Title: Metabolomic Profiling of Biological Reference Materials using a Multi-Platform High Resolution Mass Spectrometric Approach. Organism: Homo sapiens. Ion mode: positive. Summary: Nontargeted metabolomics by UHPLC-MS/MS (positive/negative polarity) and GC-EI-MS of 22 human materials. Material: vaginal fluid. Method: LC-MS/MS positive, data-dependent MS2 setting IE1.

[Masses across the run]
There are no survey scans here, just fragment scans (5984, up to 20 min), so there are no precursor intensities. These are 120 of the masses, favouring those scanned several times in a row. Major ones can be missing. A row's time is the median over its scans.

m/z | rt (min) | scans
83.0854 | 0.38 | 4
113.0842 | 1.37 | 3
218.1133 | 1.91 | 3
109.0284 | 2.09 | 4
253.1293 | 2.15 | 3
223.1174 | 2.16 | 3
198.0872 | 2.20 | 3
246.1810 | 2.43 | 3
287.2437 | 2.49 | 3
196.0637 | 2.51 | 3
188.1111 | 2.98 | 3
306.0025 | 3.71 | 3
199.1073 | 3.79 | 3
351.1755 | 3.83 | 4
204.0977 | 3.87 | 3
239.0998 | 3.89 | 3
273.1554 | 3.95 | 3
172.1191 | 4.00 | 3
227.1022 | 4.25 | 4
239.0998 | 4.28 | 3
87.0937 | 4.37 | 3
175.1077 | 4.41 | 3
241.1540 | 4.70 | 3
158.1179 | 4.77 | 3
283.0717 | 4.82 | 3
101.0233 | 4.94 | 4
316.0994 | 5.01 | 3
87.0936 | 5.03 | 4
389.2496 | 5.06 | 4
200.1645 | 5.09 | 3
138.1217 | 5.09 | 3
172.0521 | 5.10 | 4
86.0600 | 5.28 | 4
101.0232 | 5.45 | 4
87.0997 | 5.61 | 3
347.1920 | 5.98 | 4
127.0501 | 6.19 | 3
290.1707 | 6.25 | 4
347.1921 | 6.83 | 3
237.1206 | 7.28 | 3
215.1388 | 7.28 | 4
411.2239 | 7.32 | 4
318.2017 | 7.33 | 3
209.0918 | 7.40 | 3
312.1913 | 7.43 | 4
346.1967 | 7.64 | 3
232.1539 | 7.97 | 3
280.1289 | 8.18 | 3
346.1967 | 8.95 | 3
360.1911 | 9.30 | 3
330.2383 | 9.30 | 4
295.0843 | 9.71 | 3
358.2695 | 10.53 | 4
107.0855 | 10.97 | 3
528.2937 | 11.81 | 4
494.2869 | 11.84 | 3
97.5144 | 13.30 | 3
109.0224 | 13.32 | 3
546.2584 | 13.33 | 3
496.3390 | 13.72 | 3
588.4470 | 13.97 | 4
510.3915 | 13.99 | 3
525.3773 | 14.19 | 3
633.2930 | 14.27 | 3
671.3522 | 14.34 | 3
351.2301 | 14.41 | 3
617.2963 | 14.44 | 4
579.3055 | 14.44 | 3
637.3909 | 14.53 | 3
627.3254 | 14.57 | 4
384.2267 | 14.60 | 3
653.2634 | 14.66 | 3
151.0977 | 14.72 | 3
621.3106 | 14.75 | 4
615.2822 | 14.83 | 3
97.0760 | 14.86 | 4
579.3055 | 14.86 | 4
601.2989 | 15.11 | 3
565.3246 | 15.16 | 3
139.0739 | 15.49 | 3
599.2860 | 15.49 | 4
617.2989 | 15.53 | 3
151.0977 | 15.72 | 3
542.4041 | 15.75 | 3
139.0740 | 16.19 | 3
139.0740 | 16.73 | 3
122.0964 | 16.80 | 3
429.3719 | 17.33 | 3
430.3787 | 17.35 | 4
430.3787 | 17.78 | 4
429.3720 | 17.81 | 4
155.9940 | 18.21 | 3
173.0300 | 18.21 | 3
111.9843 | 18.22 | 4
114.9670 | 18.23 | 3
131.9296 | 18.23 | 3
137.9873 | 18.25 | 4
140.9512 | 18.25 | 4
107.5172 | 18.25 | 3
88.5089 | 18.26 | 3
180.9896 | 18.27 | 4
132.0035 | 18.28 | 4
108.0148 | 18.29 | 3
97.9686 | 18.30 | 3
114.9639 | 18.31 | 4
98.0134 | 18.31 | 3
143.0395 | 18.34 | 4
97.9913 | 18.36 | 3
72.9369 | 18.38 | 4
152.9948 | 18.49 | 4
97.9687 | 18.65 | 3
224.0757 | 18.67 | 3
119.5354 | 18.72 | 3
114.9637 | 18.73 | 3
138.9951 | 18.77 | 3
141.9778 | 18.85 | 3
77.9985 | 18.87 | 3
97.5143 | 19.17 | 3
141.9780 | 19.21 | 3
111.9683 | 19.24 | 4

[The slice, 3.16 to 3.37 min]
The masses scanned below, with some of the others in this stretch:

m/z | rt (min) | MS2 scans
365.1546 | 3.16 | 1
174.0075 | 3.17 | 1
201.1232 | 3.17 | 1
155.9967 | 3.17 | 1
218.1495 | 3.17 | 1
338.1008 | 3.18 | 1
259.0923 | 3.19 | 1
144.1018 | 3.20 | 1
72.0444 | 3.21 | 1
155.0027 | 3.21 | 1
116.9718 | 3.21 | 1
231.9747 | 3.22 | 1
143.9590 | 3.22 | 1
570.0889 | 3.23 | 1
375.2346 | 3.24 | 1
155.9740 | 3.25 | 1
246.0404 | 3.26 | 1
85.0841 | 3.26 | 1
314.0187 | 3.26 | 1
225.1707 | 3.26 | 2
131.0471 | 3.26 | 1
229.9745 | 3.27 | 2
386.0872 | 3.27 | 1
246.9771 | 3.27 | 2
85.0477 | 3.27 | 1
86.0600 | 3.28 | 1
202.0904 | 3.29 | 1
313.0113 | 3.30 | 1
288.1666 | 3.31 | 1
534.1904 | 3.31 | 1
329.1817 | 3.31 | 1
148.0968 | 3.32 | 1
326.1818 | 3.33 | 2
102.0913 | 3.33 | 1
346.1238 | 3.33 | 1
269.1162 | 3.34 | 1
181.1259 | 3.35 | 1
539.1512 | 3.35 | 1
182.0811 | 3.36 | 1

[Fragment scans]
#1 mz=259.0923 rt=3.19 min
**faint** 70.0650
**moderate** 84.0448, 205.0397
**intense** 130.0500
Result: Composition C10H15N2O6+; not identified further. Likely class: Carboxylic acids and derivatives.
Peaks:
m/z 130.0500 C5H8NO3+
m/z 84.0448 C4H6NO+
m/z 70.0650 C4H8N+

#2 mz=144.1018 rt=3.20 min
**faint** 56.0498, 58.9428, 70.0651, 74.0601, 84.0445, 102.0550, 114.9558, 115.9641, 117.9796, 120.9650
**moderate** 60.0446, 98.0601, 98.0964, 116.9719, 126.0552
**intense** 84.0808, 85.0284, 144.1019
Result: Composition C7H14NO2+; not identified further. Likely class: Carboxylic acids and derivatives.
Peaks:
m/z 144.1019 C7H14NO2+ precursor
m/z 102.0550 C4H8NO2+ (C3H6 lost)
m/z 98.0964 C6H12N+ (CH2O2 lost)
m/z 98.0601 C5H8NO+ (C2H6O lost)
m/z 85.0284 C4H5O2+ (C3H9N lost)
m/z 84.0808 C5H10N+ (C2H4O2 lost)
m/z 84.0445 C4H6NO+ (C3H8O lost)
m/z 74.0601 C3H8NO+ (C4H6O lost)
m/z 70.0651 C4H8N+ (C3H6O2 lost)
m/z 60.0446 C2H6NO+ (C5H8O lost)
m/z 56.0498 C3H6N+ (C4H8O2 lost)

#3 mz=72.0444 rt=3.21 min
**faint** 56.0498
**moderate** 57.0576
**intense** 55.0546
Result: Best ion formula, uncertain: C3H6NO+. Some main peaks are unassigned, so the spectrum may be mixed.

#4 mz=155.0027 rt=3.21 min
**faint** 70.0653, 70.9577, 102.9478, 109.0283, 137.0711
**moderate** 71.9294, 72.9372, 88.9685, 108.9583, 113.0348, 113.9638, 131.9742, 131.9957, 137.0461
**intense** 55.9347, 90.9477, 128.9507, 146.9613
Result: Likely inorganic or metal-containing ion.

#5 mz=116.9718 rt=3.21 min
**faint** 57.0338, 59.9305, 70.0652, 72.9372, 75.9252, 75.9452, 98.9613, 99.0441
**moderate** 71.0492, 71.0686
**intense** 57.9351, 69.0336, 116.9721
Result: Likely inorganic or metal-containing ion. A better scan would help confirm this.

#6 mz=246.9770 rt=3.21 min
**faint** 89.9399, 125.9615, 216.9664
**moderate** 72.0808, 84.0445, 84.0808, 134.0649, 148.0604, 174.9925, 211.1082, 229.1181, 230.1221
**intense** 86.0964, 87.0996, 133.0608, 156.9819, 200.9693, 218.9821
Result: Mass differences fit CO to 218.9821. No confident formula. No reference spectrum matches.

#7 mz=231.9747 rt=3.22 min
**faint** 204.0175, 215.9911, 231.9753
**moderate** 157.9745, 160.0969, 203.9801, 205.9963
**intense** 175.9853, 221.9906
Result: Mass differences fit CO to 203.9801, C2H2O3 to 157.9745. No confident formula. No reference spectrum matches.

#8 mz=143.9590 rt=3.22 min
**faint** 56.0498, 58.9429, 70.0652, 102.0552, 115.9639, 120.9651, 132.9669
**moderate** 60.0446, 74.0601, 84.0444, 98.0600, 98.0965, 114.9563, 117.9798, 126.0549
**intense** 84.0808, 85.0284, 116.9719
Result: Likely inorganic or metal-containing ion. A better scan would help confirm this.

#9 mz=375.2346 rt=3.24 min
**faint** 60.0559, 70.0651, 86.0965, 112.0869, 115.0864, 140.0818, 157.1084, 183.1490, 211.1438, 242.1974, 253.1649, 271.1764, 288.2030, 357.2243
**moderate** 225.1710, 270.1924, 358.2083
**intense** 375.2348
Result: C15H31N6O5+; most likely C15H30N6O5 as [M+H]+. No structure assigned.
Peaks:
m/z 375.2348 C15H31N6O5+ precursor
m/z 358.2083 C15H28N5O5+ (NH3 lost)
m/z 357.2243 C15H29N6O4+ (H2O lost)
m/z 288.2030 C12H26N5O3+ (C3H5NO2 lost)
m/z 271.1764 C12H23N4O3+
m/z 270.1924 C12H24N5O2+
m/z 253.1649 C12H21N4O2+
m/z 242.1974 C11H24N5O+
m/z 225.1710 C11H21N4O+
m/z 211.1438 C11H19N2O2+
m/z 183.1490 C10H19N2O+
m/z 157.1084 C6H13N4O+
m/z 140.0818 C6H10N3O+
m/z 115.0864 C5H11N2O+
m/z 112.0869 C5H10N3+
m/z 86.0965 C5H12N+
m/z 70.0651 C4H8N+
Possible structures for C15H30N6O5 [M+H]+ (probability):
29% Arg-Ile-Ser, CCC(C)C(NC(=O)C(N)CCCN=C(N)N)C(=O)NC(CO)C(=O)O
16% Arg-Leu-Ser, CC(C)CC(NC(=O)C(N)CCCN=C(N)N)C(=O)NC(CO)C(=O)O
55% other

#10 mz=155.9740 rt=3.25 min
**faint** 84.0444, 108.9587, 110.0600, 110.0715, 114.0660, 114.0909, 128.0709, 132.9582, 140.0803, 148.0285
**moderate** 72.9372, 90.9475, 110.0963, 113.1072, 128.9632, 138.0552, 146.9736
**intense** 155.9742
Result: Mass differences fit HCN to 128.9632. No confident formula. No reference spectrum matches.

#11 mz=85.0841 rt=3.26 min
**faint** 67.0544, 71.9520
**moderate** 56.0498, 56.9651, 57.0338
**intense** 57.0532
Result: Composition C5H10N+; not identified further. What was isolated is the M+1 isotope of that ion.

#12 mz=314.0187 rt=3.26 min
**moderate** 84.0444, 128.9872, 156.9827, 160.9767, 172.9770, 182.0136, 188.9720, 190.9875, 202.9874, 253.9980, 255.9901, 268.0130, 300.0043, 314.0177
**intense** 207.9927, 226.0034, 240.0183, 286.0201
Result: Probably not a sample metabolite as such: iron adduct ion, FeC10H14N2O6+.

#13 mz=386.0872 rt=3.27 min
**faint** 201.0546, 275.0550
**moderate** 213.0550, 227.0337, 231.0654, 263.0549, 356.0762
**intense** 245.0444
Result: Mass differences fit CH2O to 356.0762. Ranked ion formulas (unconfirmed): C19H16NO8+, score 0.84; C14H21NNaO8S+, score 0.11. Assuming C19H16NO8+: assigned product ions: 356.0762 C18H14NO7+, 275.0550 C14H11O6+, 263.0549 C13H11O6+, 245.0444 C13H9O5+, 231.0654 C13H11O4+, 227.0337 C13H7O4+, 213.0550 C13H9O3+, 201.0546 C12H9O3+. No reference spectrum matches.

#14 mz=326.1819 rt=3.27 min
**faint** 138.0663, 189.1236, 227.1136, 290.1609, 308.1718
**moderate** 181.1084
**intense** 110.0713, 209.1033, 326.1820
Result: C14H24N5O4+; most likely C14H23N5O4 as [M+H]+. No structure assigned.
Peaks:
m/z 326.1820 C14H24N5O4+ precursor
m/z 308.1718 C14H22N5O3+ (H2O lost)
m/z 290.1609 C14H20N5O2+ (2 H2O lost)
m/z 227.1136 C9H15N4O3+ (C5H9NO lost)
m/z 209.1033 C9H13N4O2+
m/z 189.1236 C8H17N2O3+
m/z 181.1084 C8H13N4O+
m/z 138.0663 C6H8N3O+
m/z 110.0713 C5H8N3+
Possible structures for C14H23N5O4 [M+H]+ (probability):
45% CC(NC(=O)C(N)Cc1cnc[nH]1)C(=O)NC(C(=O)O)C(C)C
55% other

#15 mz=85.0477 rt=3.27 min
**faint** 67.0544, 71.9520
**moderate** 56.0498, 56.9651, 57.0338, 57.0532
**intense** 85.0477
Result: Composition C4H6NO+; not identified further. What was isolated is the M+1 isotope of that ion.

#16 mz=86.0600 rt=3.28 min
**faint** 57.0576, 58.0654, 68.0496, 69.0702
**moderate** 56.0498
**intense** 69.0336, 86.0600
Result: Composition C4H8NO+; not identified further.
Peaks:
m/z 86.0600 C4H8NO+ precursor
m/z 69.0336 C4H5O+ (NH3 lost)
m/z 68.0496 C4H6N+ (H2O lost)
m/z 58.0654 C3H8N+ (CO lost)
m/z 56.0498 C3H6N+ (CH2O lost)

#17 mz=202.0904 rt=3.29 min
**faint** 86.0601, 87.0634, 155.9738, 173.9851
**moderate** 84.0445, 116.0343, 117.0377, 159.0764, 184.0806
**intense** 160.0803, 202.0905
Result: Composition C8H13N2O4+; not identified further. What was isolated is the M+1 isotope of that ion.

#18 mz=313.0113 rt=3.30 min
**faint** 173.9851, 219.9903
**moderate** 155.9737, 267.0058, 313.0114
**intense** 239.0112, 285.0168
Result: Mass differences fit CO to 285.0168, CH2O2 to 267.0058, C2H2O3 to 239.0112. No confident formula. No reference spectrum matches.

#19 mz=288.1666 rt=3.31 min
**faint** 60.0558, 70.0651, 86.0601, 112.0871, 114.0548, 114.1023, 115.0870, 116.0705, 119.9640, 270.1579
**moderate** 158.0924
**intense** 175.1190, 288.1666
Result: C11H22N5O4+; most likely C11H21N5O4 as [M+H]+. No structure assigned. Likely class: Carboxylic acids and derivatives.
Peaks:
m/z 288.1666 C11H22N5O4+ precursor
m/z 175.1190 C6H15N4O2+
m/z 158.0924 C6H12N3O2+
m/z 116.0705 C5H10NO2+
m/z 115.0870 C5H11N2O+
m/z 114.1023 C5H12N3+
m/z 114.0548 C5H8NO2+
m/z 112.0871 C5H10N3+
m/z 86.0601 C4H8NO+
m/z 70.0651 C4H8N+

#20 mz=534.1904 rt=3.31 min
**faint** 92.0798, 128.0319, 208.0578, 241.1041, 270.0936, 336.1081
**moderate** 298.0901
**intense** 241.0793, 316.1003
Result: Ranked ion formulas (unconfirmed): C19H33N3NaO13+, score 0.08. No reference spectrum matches.

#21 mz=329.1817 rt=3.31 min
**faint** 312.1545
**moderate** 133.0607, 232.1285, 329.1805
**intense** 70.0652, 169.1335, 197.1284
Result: [M+H]+ of C14H24N4O5; a weak lead is Pro-Val-Asn, CC(C)C(NC(=O)C1CCCN1)C(=O)NC(CC(N)=O)C(=O)O or something close to it.
Peaks:
m/z 329.1805 C14H25N4O5+ precursor
m/z 312.1545 C14H22N3O5+ (NH3 lost)
m/z 232.1285 C9H18N3O4+ (C5H7NO lost)
m/z 197.1284 C10H17N2O2+
m/z 169.1335 C9H17N2O+
m/z 133.0607 C4H9N2O3+
m/z 70.0652 C4H8N+

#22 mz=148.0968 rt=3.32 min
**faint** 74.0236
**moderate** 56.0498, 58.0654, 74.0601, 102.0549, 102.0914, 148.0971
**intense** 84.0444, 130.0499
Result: Composition C6H14NO3+; not identified further. Likely class: Carboxylic acids and derivatives.
Peaks:
m/z 148.0971 C6H14NO3+ precursor
m/z 102.0914 C5H12NO+ (CH2O2 lost)
m/z 102.0549 C4H8NO2+ (C2H6O lost)
m/z 84.0444 C4H6NO+
m/z 74.0601 C3H8NO+ (C3H6O2 lost)
m/z 74.0236 C2H4NO2+ (C4H10O lost)
m/z 58.0654 C3H8N+ (C3H6O3 lost)
m/z 56.0498 C3H6N+ (C3H8O3 lost)

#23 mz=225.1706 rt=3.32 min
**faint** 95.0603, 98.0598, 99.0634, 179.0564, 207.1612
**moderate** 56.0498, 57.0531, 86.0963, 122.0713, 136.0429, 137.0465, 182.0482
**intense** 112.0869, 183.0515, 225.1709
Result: Composition C11H21N4O+; not identified further. A better scan would help confirm this.

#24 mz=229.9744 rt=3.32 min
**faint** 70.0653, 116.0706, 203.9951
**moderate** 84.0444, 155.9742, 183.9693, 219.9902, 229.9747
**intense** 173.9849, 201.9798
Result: Likely inorganic or metal-containing ion.

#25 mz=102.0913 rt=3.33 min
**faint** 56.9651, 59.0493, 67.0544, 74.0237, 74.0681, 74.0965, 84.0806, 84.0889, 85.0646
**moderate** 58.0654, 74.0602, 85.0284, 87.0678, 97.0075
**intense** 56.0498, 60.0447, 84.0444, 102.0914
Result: Composition C5H12NO+; not identified further.
Peaks:
m/z 102.0914 C5H12NO+ precursor
m/z 85.0646 C5H9O+ (NH3 lost)
m/z 84.0806 C5H10N+ (H2O lost)
m/z 74.0965 C4H12N+ (CO lost)
m/z 74.0602 C3H8NO+ (C2H4 lost)
m/z 67.0544 C5H7+ (H2O + NH3 lost)
m/z 60.0447 C2H6NO+ (C3H6 lost)
m/z 59.0493 C3H7O+ (C2H5N lost)
m/z 58.0654 C3H8N+ (C2H4O lost)
m/z 56.0498 C3H6N+ (C2H6O lost)

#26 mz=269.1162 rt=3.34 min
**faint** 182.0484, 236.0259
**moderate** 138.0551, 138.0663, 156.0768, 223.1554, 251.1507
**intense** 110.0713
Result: Fragments with one fitting formula: 138.0663 C6H8N3O+, 110.0713 C5H8N3+. Ranked ion formulas (unconfirmed): C12H18ClN4O+, score 0.16. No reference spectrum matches.

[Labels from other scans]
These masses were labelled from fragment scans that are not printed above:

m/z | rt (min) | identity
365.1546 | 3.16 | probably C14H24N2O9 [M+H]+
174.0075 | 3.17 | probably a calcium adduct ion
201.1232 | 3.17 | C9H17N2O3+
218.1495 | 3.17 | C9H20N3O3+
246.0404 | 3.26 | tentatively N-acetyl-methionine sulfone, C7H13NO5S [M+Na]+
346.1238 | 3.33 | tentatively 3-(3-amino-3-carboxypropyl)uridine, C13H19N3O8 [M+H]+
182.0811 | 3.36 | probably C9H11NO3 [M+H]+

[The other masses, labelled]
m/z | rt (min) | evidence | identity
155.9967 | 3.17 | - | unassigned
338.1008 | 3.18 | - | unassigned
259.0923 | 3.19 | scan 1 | C10H15N2O6+
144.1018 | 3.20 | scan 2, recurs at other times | C7H14NO2+ (perhaps background, or a peak's tail)
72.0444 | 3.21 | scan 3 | tentatively C3H6NO+ (the spectrum may be mixed)
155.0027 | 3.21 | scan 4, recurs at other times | probably an inorganic or metal-containing ion (perhaps background, or a peak's tail)
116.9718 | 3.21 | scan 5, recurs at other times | probably an inorganic or metal-containing ion (perhaps background, or a peak's tail)
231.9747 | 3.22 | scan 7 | unassigned
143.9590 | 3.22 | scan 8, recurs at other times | probably an inorganic or metal-containing ion (perhaps background, or a peak's tail)
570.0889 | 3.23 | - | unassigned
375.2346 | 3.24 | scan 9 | probably C15H30N6O5 [M+H]+
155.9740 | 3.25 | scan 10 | unassigned
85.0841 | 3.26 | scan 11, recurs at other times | perhaps an isotope peak of C5H10N+ (perhaps background, or a peak's tail)
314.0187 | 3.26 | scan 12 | probably an iron adduct ion
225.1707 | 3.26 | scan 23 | probably C11H21N4O+
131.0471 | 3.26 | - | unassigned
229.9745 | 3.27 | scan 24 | probably an inorganic or metal-containing ion
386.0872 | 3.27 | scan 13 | unassigned
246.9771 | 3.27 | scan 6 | unassigned
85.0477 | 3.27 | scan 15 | perhaps an isotope peak of C4H6NO+
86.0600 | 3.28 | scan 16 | C4H8NO+
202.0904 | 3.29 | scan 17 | perhaps an isotope peak of C8H13N2O4+
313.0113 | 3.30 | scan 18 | unassigned
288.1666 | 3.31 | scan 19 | probably C11H21N5O4 [M+H]+
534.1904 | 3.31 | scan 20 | unassigned
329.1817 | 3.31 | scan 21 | tentatively Pro-Val-Asn or an isomer, C14H24N4O5 [M+H]+
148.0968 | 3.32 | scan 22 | C6H14NO3+
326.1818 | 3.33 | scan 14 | probably C14H23N5O4 [M+H]+
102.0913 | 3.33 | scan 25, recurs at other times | C5H12NO+ (perhaps background, or a peak's tail)
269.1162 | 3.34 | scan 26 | unassigned
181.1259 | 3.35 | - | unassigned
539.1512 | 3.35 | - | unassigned